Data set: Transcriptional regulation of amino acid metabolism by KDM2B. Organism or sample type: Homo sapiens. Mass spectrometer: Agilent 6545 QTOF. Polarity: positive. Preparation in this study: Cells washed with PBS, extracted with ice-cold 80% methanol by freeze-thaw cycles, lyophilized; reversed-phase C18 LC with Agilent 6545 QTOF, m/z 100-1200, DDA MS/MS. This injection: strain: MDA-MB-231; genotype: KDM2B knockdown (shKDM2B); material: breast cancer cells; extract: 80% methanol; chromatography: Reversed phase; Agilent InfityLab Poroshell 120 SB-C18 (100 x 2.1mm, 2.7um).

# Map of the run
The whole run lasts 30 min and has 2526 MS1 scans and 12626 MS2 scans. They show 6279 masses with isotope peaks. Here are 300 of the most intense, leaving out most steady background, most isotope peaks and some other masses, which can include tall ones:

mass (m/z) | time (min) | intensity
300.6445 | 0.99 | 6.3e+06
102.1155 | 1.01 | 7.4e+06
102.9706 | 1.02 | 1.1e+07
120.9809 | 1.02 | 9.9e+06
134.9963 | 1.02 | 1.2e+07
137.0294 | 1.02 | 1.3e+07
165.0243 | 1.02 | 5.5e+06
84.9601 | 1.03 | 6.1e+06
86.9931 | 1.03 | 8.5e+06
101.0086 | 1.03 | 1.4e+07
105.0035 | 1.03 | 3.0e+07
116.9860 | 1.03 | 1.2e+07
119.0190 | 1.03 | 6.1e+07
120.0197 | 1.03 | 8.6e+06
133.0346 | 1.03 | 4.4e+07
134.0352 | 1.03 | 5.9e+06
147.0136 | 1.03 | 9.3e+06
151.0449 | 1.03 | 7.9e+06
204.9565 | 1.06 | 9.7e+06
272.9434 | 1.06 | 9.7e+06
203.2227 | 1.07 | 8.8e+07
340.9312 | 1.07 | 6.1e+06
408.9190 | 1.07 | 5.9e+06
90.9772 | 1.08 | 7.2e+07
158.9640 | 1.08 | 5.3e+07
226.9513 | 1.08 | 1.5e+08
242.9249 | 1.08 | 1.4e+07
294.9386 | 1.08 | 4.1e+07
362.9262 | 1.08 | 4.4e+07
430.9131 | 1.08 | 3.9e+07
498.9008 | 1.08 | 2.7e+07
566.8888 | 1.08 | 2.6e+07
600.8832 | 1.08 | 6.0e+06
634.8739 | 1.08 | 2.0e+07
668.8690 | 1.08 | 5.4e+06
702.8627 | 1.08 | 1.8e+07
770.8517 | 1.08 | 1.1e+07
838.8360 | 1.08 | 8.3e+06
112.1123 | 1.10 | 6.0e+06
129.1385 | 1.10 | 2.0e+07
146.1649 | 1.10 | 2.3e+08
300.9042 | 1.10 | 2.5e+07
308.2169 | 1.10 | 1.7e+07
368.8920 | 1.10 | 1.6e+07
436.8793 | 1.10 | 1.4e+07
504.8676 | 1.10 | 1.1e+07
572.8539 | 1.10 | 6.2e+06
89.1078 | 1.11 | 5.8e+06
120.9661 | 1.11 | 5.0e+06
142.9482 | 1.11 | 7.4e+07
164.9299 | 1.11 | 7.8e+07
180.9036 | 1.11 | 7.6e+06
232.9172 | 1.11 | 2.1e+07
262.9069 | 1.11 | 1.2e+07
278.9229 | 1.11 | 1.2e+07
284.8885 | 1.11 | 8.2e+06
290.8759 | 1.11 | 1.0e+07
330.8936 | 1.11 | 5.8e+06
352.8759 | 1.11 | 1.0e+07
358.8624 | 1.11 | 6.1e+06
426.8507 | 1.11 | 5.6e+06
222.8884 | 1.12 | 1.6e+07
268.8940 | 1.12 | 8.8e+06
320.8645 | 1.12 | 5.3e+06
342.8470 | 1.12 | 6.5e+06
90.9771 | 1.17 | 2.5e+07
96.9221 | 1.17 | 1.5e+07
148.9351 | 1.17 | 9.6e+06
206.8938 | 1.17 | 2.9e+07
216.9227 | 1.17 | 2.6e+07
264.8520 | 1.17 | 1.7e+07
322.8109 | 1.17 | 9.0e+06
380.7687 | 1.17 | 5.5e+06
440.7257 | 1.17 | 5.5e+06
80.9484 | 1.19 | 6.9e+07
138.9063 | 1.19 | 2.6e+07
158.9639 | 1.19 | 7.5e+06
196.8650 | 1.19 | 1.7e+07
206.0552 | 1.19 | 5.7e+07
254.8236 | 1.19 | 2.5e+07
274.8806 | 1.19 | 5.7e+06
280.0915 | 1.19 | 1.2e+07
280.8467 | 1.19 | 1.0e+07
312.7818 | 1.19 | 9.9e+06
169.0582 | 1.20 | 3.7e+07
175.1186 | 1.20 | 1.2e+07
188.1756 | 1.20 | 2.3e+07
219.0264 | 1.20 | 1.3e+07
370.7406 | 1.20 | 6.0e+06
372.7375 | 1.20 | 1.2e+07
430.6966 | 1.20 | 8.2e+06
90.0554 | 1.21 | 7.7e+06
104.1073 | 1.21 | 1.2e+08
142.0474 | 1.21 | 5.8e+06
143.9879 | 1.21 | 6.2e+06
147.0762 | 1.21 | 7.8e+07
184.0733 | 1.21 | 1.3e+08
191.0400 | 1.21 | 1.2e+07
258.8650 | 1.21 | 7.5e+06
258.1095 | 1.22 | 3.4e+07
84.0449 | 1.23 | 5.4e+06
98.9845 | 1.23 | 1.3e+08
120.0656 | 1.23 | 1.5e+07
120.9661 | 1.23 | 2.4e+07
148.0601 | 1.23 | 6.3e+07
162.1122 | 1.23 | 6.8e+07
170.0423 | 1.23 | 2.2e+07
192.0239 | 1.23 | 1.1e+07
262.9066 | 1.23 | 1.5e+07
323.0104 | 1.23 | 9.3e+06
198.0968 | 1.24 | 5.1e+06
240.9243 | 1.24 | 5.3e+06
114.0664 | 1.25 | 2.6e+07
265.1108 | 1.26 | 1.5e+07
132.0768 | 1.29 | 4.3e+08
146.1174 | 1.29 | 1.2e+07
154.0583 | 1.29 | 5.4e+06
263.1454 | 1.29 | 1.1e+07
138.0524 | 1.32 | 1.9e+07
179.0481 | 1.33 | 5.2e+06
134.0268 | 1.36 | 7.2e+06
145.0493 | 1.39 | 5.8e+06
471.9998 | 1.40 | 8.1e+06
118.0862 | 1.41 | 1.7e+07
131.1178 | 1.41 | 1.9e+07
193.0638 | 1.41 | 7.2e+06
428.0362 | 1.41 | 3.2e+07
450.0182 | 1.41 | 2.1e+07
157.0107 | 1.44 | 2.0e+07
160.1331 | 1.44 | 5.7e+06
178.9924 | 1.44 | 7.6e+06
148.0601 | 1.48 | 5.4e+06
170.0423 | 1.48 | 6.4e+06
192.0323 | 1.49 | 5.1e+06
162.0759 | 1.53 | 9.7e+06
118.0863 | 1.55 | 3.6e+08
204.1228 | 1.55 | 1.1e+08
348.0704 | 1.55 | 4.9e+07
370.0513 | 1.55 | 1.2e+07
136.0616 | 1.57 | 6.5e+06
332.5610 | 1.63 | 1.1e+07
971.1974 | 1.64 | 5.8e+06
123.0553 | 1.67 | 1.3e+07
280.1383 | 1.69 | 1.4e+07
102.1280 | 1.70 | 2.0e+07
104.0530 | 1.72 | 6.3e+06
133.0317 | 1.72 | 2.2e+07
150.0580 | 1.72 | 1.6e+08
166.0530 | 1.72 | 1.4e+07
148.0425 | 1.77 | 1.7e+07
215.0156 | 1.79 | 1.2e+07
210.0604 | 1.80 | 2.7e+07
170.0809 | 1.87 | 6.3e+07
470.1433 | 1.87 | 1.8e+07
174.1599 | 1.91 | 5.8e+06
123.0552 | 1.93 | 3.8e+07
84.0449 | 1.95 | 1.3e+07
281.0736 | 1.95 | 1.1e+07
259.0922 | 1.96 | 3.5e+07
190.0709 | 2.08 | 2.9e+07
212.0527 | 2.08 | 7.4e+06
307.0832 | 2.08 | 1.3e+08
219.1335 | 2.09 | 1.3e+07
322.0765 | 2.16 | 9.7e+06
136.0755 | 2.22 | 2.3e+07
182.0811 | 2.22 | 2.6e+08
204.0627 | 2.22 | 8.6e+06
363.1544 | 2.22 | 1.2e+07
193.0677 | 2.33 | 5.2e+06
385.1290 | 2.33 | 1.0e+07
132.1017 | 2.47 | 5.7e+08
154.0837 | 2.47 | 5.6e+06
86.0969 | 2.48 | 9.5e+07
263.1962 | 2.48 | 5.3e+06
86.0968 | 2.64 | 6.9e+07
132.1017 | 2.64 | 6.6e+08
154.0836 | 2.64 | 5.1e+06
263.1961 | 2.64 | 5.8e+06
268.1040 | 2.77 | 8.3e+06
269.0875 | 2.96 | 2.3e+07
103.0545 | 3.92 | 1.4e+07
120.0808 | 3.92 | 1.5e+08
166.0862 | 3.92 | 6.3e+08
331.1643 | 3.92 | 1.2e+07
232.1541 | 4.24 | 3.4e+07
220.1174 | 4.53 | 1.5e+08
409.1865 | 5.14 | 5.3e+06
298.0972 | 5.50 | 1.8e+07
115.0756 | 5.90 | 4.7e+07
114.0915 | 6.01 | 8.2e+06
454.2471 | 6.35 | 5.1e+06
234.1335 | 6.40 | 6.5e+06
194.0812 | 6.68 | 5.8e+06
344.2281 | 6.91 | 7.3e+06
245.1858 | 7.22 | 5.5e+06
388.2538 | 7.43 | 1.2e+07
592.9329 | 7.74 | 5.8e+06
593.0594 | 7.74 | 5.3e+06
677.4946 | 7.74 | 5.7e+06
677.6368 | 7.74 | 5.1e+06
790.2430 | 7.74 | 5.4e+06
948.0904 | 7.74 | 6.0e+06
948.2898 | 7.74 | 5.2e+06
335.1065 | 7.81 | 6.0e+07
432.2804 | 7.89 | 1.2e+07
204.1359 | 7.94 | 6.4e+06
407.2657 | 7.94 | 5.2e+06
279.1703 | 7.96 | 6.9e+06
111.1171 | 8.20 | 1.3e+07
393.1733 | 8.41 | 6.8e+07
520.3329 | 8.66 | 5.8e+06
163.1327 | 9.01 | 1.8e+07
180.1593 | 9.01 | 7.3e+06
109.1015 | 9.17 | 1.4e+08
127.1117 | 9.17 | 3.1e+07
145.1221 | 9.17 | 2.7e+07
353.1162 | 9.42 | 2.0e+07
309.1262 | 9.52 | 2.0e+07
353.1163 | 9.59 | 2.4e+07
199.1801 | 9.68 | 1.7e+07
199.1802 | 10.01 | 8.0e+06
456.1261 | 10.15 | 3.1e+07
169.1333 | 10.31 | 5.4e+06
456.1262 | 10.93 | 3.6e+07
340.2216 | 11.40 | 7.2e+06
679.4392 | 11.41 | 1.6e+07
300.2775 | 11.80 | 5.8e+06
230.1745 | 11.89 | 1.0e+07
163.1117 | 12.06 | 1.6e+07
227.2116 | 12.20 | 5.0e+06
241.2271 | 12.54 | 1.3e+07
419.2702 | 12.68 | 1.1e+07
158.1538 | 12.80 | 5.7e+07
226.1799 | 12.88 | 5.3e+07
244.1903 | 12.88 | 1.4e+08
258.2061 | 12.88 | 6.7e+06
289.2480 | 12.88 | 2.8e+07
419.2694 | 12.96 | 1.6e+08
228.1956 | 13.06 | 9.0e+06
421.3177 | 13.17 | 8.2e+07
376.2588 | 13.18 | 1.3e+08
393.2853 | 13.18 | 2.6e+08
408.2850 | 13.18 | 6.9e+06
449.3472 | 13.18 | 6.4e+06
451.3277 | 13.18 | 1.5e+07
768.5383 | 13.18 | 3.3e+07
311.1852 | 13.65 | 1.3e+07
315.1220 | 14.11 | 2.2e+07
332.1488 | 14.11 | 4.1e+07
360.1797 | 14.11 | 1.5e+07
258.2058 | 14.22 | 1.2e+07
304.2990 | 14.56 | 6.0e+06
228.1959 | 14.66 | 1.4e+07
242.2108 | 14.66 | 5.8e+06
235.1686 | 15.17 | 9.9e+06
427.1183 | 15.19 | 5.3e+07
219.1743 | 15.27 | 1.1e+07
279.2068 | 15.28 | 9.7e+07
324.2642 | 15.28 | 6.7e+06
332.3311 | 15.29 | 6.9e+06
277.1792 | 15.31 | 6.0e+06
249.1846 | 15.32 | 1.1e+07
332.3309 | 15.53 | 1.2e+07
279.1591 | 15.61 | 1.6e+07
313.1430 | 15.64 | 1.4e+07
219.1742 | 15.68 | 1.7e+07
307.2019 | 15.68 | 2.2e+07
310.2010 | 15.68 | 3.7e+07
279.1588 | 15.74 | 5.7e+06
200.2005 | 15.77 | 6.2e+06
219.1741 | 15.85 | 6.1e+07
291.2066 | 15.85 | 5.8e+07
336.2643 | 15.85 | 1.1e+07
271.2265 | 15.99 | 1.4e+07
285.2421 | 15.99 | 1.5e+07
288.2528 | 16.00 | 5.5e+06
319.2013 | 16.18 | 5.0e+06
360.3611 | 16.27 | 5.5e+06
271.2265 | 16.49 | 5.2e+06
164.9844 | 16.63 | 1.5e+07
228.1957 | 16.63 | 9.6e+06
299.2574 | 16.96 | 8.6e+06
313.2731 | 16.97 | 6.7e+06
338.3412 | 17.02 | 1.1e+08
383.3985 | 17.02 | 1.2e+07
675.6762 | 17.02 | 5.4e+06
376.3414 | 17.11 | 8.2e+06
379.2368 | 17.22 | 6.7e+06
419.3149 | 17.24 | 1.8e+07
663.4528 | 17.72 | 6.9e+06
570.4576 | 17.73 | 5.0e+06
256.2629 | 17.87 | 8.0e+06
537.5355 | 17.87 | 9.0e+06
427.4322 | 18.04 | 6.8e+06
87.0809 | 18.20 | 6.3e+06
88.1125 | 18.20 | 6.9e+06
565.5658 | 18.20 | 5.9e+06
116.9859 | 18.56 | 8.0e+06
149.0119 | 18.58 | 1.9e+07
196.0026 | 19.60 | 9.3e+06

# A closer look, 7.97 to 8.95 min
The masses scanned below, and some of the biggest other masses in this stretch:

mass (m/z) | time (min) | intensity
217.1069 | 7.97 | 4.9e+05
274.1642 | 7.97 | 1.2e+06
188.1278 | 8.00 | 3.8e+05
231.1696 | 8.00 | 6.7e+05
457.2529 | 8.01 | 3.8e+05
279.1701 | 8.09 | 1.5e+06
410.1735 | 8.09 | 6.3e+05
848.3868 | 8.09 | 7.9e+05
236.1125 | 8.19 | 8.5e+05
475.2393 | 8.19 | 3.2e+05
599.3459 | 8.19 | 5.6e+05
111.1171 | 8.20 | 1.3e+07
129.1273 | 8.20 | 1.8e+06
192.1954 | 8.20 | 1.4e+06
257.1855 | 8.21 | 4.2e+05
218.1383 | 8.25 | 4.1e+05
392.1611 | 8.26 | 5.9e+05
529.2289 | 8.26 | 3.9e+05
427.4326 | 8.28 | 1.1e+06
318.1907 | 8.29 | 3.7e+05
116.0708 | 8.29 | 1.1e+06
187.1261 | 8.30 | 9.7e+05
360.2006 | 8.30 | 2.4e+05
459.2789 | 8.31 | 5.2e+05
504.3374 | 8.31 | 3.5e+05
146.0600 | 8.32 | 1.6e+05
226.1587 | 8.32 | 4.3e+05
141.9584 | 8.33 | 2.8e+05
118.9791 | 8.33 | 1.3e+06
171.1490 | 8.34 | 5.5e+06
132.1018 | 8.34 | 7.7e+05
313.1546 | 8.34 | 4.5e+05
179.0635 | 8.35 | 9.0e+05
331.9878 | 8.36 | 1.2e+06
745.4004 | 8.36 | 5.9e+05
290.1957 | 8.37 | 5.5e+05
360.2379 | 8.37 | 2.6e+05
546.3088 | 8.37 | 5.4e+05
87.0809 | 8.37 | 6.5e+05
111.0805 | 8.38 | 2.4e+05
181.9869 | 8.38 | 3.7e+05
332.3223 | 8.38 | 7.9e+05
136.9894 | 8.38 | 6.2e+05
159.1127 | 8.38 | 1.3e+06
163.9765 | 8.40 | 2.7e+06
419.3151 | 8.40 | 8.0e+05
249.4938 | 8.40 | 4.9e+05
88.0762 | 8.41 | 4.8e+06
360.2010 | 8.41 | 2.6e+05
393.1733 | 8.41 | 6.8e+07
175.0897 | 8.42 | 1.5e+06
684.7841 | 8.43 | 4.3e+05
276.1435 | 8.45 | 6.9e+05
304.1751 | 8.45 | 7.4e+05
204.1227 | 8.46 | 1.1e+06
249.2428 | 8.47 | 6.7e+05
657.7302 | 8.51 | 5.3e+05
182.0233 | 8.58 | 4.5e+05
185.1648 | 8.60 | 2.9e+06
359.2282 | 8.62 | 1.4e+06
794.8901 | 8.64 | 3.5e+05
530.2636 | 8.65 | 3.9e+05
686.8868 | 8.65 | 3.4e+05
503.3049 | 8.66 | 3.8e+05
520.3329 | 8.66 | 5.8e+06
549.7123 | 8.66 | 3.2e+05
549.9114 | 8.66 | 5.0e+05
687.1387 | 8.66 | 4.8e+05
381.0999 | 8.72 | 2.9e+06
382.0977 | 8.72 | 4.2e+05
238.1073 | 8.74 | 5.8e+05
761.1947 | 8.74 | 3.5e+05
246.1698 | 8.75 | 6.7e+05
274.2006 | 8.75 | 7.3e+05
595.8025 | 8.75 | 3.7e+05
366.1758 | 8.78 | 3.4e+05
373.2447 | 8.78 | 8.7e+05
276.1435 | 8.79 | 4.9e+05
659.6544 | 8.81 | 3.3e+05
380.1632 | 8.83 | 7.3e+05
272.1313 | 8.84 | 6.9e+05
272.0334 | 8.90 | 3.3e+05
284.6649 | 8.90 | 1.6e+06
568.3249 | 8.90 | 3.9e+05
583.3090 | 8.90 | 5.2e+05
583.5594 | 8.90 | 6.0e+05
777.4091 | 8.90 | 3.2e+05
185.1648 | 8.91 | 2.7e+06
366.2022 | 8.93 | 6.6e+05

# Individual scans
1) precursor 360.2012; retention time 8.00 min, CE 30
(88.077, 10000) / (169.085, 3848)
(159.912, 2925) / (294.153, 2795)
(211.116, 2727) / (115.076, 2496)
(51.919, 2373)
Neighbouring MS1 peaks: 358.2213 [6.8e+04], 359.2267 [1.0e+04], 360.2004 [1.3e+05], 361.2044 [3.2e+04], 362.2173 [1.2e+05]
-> Tentative composition C17H30NO7+. This scan alone may not settle the call.

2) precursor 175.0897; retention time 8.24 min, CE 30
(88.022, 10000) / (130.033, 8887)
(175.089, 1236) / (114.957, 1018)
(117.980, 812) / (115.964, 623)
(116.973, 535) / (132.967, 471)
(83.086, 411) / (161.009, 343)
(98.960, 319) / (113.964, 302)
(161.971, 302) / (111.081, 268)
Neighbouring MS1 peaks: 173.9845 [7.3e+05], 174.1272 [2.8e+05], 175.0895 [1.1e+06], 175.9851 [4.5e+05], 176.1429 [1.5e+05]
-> Neutral losses: C2H7N to 130.033. Fragment formulas: 130.033 C5H8NOS+, 88.022 C3H6NS+, 83.086 C6H11+. Likely formula C7H14N2OS ([M+H]+, ion C7H15N2OS+). Confidence 0.89.
Ranked candidates for C7H14N2OS [M+H]+:
0.37 N,N-dimethylmorpholine-4-carbothioamide, CN(C)C(=S)N1CCOCC1
0.63 something else

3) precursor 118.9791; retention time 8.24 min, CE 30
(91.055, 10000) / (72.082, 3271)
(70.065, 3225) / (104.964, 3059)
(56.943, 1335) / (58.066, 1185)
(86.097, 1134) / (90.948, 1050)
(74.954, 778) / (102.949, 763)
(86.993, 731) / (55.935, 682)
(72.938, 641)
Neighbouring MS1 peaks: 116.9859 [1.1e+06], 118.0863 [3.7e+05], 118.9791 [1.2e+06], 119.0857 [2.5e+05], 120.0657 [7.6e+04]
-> Likely inorganic or metal-containing ion. This scan alone may not settle the call. Confidence 0.78.

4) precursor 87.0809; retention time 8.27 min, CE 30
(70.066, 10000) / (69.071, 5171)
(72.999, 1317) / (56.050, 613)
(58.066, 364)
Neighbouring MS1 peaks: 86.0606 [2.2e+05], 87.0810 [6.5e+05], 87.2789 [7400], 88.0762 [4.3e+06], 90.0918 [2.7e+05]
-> Neutral losses: H2O to 69.071. Low-mass fragments fit 69.071 C5H9+, 56.050 C3H6N+.

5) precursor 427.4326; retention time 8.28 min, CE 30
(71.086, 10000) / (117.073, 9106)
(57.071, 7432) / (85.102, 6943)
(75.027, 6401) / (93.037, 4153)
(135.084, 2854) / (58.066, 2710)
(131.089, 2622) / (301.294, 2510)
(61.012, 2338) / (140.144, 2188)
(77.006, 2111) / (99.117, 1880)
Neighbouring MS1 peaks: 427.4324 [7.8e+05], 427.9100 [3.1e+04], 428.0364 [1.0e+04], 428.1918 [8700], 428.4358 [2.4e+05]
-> Low-mass fragments fit 140.144 C9H18N+, 99.117 C7H15+, 85.102 C6H13+, 71.086 C5H11+, 58.066 C3H8N+.

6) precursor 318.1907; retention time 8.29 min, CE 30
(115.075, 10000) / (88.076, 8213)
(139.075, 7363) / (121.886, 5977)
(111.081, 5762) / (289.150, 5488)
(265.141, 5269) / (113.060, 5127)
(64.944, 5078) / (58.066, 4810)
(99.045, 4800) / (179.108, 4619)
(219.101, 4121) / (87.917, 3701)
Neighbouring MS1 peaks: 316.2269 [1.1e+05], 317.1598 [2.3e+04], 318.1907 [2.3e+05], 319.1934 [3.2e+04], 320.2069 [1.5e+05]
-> Tentative composition C15H28NO6+. Confidence 0.61.

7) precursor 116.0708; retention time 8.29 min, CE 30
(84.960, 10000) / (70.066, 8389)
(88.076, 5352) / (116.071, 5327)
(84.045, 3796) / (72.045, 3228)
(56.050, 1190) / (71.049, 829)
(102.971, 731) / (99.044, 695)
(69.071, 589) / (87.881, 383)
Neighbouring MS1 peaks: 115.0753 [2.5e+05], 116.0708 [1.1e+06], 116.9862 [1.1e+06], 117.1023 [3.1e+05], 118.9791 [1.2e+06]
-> Neutral losses: CO to 88.076, CH4O to 84.045, CH2O2 to 70.066, C2H4O2 to 56.050. Fragment formulas: 88.076 C4H10NO+, 84.045 C4H6NO+, 72.045 C3H6NO+, 70.066 C4H8N+. Likely formula C5H9NO2 ([M+H]+, ion C5H10NO2+). Confidence 0.77.

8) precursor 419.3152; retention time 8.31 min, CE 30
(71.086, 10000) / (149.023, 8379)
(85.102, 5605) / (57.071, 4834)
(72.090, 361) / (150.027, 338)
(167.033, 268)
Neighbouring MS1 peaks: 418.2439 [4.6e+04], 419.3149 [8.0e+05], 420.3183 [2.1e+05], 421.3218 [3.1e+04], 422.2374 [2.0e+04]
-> Likely formula C26H42O4 ([M+H]+, ion C26H43O4+). The call may need more than this one scan. Confidence 0.71.

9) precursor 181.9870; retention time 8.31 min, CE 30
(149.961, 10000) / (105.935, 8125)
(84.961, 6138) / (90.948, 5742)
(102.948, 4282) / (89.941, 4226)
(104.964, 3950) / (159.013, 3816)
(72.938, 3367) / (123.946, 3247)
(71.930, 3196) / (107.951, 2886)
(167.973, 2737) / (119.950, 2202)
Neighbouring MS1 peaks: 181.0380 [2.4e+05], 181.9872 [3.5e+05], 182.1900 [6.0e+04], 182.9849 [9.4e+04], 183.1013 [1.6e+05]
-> Likely inorganic or metal-containing ion. Confidence 0.80.

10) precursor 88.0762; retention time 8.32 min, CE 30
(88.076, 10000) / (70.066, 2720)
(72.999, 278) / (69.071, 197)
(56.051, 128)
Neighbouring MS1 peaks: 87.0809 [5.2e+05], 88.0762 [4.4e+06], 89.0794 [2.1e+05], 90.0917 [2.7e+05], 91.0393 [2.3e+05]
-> Neutral losses: H2O to 70.066. Assigned product ions: 70.066 C4H8N+, 56.051 C3H6N+. Composition C4H10NO+; not identified further. Confidence 0.92.
Ranked candidates:
0.28 Diethanolamine, OCCNCCO as [M+H-H2O]+
0.05 1,2-dimethylaziridin-2-ol, CN1CC1(C)O as [M+H]+
0.04 2-(1-Aziridinyl)ethanol, OCCN1CC1 as [M+H]+
0.63 something else

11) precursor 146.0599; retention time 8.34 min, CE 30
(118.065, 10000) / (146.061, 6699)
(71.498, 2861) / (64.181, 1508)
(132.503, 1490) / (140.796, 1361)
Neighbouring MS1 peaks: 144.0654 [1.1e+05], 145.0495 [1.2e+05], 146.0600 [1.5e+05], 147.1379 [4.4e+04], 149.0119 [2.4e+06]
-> Neutral losses: CO to 118.065. Composition C9H8NO+; not identified further. This scan alone may not settle the call. Confidence 0.98.

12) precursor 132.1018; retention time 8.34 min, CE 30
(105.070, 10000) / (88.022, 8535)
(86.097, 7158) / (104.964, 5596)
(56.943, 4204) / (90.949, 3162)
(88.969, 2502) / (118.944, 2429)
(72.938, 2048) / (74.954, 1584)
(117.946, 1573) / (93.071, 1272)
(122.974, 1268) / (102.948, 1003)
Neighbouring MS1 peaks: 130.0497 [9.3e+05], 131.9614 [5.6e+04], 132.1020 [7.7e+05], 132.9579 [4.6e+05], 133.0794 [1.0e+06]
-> Neutral losses: CH2O2 to 86.097. Composition C6H14NO2+; not identified further. Much of the strong signal is not assigned to this ion.

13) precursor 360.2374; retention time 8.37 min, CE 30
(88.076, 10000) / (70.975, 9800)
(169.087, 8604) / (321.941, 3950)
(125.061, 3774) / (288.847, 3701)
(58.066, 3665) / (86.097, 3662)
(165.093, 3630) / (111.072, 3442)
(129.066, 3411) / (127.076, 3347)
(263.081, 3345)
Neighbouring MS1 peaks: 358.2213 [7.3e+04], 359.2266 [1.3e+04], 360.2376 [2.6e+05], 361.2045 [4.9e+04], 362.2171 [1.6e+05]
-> Assigned ions: 169.087 C9H13O3+, 125.061 C7H9O2+, 88.076 C4H10NO+. Tentative composition C18H34NO6+. Confidence 0.61.

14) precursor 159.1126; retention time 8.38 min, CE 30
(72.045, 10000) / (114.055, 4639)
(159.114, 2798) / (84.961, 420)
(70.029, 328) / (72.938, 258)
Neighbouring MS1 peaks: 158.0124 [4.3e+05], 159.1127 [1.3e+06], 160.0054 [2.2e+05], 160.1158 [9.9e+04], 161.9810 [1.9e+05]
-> Neutral losses: C2H7N to 114.055. Assigned ions: 114.055 C5H8NO2+, 72.045 C3H6NO+. [M+H]+ of C7H14N2O2; best candidate, uncertain: N,N-dimethylmorpholine-4-carboxamide, CN(C)C(=O)N1CCOCC1. Confidence 0.55.
Ranked candidates for C7H14N2O2 [M+H]+:
0.55 N,N-dimethylmorpholine-4-carboxamide, CN(C)C(=O)N1CCOCC1
0.45 something else

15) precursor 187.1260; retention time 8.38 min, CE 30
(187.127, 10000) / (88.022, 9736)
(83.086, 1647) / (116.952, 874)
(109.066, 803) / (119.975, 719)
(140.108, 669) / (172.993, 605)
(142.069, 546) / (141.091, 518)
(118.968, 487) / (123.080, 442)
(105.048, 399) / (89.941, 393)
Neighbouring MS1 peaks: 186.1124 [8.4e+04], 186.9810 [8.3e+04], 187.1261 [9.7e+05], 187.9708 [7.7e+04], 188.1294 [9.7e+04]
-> [M+H]+ of C9H18N2S; best candidate, uncertain: 3-cyclohexyl-1,1-dimethylthiourea, CN(C)C(=S)NC1CCCCC1. This scan alone may not settle the call. Confidence 0.57.
Ranked candidates for C9H18N2S [M+H]+:
0.57 3-cyclohexyl-1,1-dimethylthiourea, CN(C)C(=S)NC1CCCCC1
0.43 something else

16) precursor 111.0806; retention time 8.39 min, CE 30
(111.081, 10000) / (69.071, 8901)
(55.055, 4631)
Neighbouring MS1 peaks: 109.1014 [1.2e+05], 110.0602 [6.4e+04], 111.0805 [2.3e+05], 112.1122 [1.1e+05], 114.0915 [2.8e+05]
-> Neutral losses: C2H2O to 69.071. Assigned product ions: 69.071 C5H9+, 55.055 C4H7+. Likely formula C7H10O ([M+H]+, ion C7H11O+). Confidence 0.76.

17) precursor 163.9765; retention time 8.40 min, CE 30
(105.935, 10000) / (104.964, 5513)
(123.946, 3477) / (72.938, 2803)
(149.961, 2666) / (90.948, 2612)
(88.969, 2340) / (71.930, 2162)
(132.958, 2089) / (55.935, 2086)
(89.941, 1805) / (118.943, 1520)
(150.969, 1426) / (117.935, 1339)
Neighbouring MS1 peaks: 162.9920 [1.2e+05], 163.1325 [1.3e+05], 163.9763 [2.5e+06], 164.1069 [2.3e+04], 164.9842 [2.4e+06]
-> Likely inorganic or metal-containing ion. Confidence 0.80.

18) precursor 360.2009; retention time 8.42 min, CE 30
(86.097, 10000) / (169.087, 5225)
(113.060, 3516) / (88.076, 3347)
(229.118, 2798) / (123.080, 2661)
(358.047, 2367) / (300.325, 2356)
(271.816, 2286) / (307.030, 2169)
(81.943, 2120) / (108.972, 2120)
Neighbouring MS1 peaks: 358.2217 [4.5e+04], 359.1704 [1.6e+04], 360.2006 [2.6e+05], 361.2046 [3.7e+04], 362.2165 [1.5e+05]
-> Assigned product ions: 169.087 C9H13O3+, 113.060 C6H9O2+, 88.076 C4H10NO+, 86.097 C5H12N+. Tentative composition C17H30NO7+. Confidence 0.65.

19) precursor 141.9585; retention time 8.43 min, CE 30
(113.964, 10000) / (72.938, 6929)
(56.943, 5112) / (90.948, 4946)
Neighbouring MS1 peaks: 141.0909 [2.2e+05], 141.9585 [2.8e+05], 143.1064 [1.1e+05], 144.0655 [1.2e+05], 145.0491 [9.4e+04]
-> Likely inorganic or metal-containing ion. Confidence 0.80.

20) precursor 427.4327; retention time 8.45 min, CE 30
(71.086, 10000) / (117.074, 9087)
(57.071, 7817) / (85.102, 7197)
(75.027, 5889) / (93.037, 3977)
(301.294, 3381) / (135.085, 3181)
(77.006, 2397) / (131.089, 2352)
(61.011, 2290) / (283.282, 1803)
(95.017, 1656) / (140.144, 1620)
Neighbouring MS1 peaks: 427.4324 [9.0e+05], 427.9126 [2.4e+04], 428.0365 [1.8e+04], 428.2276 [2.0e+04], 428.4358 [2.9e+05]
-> Low-mass fragments fit 140.144 C9H18N+, 85.102 C6H13+, 71.086 C5H11+.

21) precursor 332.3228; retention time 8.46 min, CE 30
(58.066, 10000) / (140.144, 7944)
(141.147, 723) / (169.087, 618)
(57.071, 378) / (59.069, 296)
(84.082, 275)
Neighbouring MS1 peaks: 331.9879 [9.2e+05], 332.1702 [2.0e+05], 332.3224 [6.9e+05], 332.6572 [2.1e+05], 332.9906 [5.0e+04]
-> No confident match or formula. The spectrum may be mixed.

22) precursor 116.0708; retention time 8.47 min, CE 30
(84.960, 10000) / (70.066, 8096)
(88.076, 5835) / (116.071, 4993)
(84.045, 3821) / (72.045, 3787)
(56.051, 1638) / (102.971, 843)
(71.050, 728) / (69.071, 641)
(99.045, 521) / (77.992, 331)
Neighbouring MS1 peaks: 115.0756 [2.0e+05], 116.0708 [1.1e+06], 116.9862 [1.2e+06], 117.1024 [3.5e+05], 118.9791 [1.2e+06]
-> Neutral losses: CO to 88.076, CH4O to 84.045, CH2O2 to 70.066, C2H4O2 to 56.051. Assigned product ions: 88.076 C4H10NO+, 84.045 C4H6NO+, 70.066 C4H8N+. Likely formula C5H9NO2 ([M+H]+, ion C5H10NO2+). Confidence 0.77.

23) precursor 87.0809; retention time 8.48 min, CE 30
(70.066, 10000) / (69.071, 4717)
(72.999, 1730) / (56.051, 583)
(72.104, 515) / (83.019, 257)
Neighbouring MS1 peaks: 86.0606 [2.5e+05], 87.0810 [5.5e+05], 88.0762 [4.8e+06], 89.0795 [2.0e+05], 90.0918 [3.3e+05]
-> Neutral losses: H2O to 69.071. Low-mass fragments fit 69.071 C5H9+.

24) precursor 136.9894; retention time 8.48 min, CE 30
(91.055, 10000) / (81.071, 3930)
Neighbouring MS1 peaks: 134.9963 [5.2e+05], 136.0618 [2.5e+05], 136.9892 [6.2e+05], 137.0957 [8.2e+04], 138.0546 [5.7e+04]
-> Reads as iron adduct ion (FeC2H9O3+). This scan alone may not settle the call. Confidence 0.93.

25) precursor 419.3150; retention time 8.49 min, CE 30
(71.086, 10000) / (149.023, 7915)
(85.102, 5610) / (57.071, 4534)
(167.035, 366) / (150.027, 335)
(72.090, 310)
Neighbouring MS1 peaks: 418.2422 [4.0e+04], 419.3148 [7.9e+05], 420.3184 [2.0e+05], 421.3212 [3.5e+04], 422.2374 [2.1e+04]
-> Low-mass fragments fit 85.102 C6H13+, 71.086 C5H11+.

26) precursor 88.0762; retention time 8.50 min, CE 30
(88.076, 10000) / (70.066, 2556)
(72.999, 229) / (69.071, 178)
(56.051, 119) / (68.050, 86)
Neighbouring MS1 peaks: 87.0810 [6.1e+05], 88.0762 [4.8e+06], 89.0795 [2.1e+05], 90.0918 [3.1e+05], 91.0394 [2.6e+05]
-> Neutral losses: H2O to 70.066. Fragment formulas: 70.066 C4H8N+, 56.051 C3H6N+. Composition C4H10NO+; not identified further. Confidence 0.92.
Ranked candidates:
0.28 Diethanolamine, OCCNCCO as [M+H-H2O]+
0.05 1,2-dimethylaziridin-2-ol, CN1CC1(C)O as [M+H]+
0.04 2-(1-Aziridinyl)ethanol, OCCN1CC1 as [M+H]+
0.63 something else

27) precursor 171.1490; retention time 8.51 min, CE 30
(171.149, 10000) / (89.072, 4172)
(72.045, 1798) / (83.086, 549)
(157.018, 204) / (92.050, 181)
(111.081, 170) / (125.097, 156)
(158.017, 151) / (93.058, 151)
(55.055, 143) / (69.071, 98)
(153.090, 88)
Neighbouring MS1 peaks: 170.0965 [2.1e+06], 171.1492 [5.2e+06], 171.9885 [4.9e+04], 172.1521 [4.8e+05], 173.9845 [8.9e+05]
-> Peaks explained: 89.072 C3H9N2O+, 72.045 C3H6NO+. [M+H]+ of C9H18N2O; best candidate, uncertain: 3-Cyclohexyl-1,1-dimethylurea, CN(C)C(=O)NC1CCCCC1. Confidence 0.65.
Ranked candidates for C9H18N2O [M+H]+:
0.65 3-Cyclohexyl-1,1-dimethylurea, CN(C)C(=O)NC1CCCCC1
0.35 something else

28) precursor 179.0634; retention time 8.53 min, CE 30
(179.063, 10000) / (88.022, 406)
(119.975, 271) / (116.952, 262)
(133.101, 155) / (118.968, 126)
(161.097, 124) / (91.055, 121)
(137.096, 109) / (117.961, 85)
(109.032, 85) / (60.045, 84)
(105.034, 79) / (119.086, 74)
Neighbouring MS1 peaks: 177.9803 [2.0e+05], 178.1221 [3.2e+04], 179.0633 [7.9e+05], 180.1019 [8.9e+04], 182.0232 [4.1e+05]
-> Likely inorganic or metal-containing ion. This scan alone may not settle the call. Confidence 0.78.

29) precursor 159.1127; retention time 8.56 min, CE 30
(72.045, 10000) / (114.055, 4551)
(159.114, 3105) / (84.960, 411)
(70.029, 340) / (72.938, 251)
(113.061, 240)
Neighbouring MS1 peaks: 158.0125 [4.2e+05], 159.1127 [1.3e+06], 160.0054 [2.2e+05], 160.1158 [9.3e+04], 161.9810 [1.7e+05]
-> Neutral losses: C2H7N to 114.055. Peaks explained: 114.055 C5H8NO2+, 72.045 C3H6NO+. [M+H]+ of C7H14N2O2; a weak lead is N,N-dimethylmorpholine-4-carboxamide, CN(C)C(=O)N1CCOCC1 or something close to it. Confidence 0.51.
Ranked candidates for C7H14N2O2 [M+H]+:
0.40 N,N-dimethylmorpholine-4-carboxamide, CN(C)C(=O)N1CCOCC1
0.60 something else

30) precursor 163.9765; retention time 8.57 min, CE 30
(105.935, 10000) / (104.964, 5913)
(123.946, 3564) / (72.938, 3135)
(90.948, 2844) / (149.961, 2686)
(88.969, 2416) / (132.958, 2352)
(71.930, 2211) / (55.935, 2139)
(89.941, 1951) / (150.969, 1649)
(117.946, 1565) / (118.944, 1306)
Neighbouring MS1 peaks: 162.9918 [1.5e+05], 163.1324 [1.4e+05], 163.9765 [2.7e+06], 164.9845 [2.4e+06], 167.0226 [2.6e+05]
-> Likely inorganic or metal-containing ion. Confidence 0.80.

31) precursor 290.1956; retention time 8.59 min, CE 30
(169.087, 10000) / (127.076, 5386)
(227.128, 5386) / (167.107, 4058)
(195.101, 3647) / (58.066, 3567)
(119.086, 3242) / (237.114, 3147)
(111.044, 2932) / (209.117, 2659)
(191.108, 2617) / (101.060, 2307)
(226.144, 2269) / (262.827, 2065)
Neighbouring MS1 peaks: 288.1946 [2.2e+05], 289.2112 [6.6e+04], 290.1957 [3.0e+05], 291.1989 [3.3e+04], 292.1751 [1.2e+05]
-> Assigned ions: 227.128 C12H19O4+, 127.076 C7H11O2+, 119.086 C9H11+. Tentative composition C14H28NO5+. Confidence 0.65.

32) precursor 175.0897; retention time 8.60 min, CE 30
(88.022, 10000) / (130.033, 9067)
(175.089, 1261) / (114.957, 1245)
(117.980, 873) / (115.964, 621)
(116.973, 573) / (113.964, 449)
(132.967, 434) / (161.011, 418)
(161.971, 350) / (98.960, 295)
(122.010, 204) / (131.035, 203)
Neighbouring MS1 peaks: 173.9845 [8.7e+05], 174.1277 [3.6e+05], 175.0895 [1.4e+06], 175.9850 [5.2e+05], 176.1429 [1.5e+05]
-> Neutral losses: C2H7N to 130.033. Assigned ions: 130.033 C5H8NOS+, 88.022 C3H6NS+. Likely formula C7H14N2OS ([M+H]+, ion C7H15N2OS+). Confidence 0.89.
Ranked candidates for C7H14N2OS [M+H]+:
0.37 N,N-dimethylmorpholine-4-carbothioamide, CN(C)C(=S)N1CCOCC1
0.63 something else

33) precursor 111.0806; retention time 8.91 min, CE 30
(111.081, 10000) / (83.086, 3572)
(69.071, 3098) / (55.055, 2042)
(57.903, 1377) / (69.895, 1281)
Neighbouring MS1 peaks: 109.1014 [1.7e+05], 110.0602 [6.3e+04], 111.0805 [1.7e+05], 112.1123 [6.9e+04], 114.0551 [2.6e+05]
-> Neutral losses: CO to 83.086, C2H2O to 69.071. Peaks explained: 83.086 C6H11+, 69.071 C5H9+. Tentative composition C7H11O+. Confidence 0.89.
Ranked candidates:
0.13 2,3-dimethylcyclobut-2-ene-1-carbaldehyde, CC1=C(C)C(C=O)C1 as [M+H]+
0.05 1-(1,2-dimethylcycloprop-2-en-1-yl)ethanone, CC(=O)C1(C)C=C1C as [M+H]+
0.04 2-methylcyclopent-2-ene-1-carbaldehyde, CC1=CCCC1C=O as [M+H]+
0.04 5-propyloxolan-2-one, CCCC1CCC(=O)O1 as [M+H-H2O]+
0.03 3-ethenylpent-3-enal, C=CC(=CC)CC=O as [M+H]+
0.71 something else

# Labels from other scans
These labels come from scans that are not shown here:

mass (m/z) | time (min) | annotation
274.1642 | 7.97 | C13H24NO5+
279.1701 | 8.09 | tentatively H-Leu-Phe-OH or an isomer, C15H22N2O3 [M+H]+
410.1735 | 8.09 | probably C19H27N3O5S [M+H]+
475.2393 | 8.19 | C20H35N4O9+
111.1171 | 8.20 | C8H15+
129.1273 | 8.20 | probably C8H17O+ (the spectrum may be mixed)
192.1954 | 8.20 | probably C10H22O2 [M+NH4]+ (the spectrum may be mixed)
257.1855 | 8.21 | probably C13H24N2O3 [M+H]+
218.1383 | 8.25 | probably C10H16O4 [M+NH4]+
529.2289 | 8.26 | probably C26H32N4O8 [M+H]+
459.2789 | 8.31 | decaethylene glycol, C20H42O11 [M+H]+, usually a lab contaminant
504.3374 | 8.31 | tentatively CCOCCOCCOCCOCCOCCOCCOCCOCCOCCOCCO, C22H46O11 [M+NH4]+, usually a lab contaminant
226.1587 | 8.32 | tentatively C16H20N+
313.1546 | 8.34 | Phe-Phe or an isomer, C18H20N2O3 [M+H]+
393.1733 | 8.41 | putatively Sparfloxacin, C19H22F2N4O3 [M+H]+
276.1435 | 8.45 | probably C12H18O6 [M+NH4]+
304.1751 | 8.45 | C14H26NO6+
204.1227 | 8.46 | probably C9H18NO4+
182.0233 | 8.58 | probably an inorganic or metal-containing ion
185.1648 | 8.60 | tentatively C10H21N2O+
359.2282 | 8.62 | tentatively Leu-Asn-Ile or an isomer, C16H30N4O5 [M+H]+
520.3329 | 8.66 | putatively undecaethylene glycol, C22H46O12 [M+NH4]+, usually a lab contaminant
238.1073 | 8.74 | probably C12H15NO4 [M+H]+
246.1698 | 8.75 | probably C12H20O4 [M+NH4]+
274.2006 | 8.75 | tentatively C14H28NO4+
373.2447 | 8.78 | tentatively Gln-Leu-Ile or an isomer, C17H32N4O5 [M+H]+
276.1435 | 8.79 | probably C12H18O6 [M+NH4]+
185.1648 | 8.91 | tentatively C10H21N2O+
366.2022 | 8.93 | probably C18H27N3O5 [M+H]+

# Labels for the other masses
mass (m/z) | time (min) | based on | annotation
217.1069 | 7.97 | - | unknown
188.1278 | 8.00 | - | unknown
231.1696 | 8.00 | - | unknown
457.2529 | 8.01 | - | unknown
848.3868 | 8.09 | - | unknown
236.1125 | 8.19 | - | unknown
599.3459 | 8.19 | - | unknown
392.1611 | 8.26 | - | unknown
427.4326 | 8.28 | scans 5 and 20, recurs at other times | unknown (perhaps background, or a peak's tail)
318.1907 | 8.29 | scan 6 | tentatively C15H28NO6+
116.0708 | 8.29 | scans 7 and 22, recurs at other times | probably C5H9NO2 [M+H]+ (perhaps background, or a peak's tail)
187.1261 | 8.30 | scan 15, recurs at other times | tentatively 3-cyclohexyl-1,1-dimethylthiourea, C9H18N2S [M+H]+ (perhaps background, or a peak's tail)
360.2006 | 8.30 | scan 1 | tentatively C17H30NO7+
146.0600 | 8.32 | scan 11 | probably C9H8NO+
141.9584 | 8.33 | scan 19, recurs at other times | probably an inorganic or metal-containing ion (perhaps background, or a peak's tail)
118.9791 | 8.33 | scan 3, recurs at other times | probably an inorganic or metal-containing ion (perhaps background, or a peak's tail)
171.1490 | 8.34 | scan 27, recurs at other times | tentatively 3-Cyclohexyl-1,1-dimethylurea, C9H18N2O [M+H]+ (perhaps background, or a peak's tail)
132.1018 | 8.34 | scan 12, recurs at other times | probably C6H14NO2+ (the spectrum may be mixed) (perhaps background, or a peak's tail)
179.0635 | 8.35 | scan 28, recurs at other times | probably an inorganic or metal-containing ion (perhaps background, or a peak's tail)
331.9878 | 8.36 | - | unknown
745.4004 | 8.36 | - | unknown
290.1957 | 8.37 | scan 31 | tentatively C14H28NO5+
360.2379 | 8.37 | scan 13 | tentatively C18H34NO6+
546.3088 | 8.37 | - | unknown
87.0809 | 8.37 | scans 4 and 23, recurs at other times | unknown (perhaps background, or a peak's tail)
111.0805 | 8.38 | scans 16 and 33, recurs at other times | probably C7H10O [M+H]+ (perhaps background, or a peak's tail)
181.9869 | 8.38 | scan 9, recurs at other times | probably an inorganic or metal-containing ion (perhaps background, or a peak's tail)
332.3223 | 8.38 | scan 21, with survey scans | probably an isotope peak of 331.9878
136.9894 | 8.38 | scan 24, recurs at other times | probably an iron adduct ion (perhaps background, or a peak's tail)
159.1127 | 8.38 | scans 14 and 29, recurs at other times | tentatively N,N-dimethylmorpholine-4-carboxamide, C7H14N2O2 [M+H]+ (perhaps background, or a peak's tail)
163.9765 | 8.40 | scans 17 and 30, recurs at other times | probably an inorganic or metal-containing ion (perhaps background, or a peak's tail)
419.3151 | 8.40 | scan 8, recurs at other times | probably C26H42O4 [M+H]+ (perhaps background, or a peak's tail)
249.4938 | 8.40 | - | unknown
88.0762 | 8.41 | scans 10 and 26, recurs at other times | C4H10NO+ (perhaps background, or a peak's tail)
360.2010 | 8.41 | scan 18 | tentatively C17H30NO7+
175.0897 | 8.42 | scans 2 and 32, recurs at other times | probably C7H14N2OS [M+H]+ (perhaps background, or a peak's tail)
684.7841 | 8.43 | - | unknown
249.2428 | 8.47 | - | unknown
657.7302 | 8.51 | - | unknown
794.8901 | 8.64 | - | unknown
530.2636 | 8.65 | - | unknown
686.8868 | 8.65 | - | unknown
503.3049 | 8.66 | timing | probably [M+H]+ of the molecule that gives 520.3329 (putatively undecaethylene glycol), usually a lab contaminant
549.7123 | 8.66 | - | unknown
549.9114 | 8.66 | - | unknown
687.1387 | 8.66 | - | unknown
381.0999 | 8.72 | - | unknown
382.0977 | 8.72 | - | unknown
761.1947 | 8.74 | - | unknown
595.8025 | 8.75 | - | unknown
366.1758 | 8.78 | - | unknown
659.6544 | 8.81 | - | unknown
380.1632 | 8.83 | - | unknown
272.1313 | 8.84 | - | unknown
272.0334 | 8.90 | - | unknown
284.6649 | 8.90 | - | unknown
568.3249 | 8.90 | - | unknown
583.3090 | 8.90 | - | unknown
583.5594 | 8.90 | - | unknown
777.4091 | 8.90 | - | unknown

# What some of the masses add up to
- At 8.66 min, 2 masses probably come from one molecule, putatively undecaethylene glycol (C22H46O12), usually a lab contaminant: 520.3329 [M+NH4]+ and 503.3049 [M+H]+.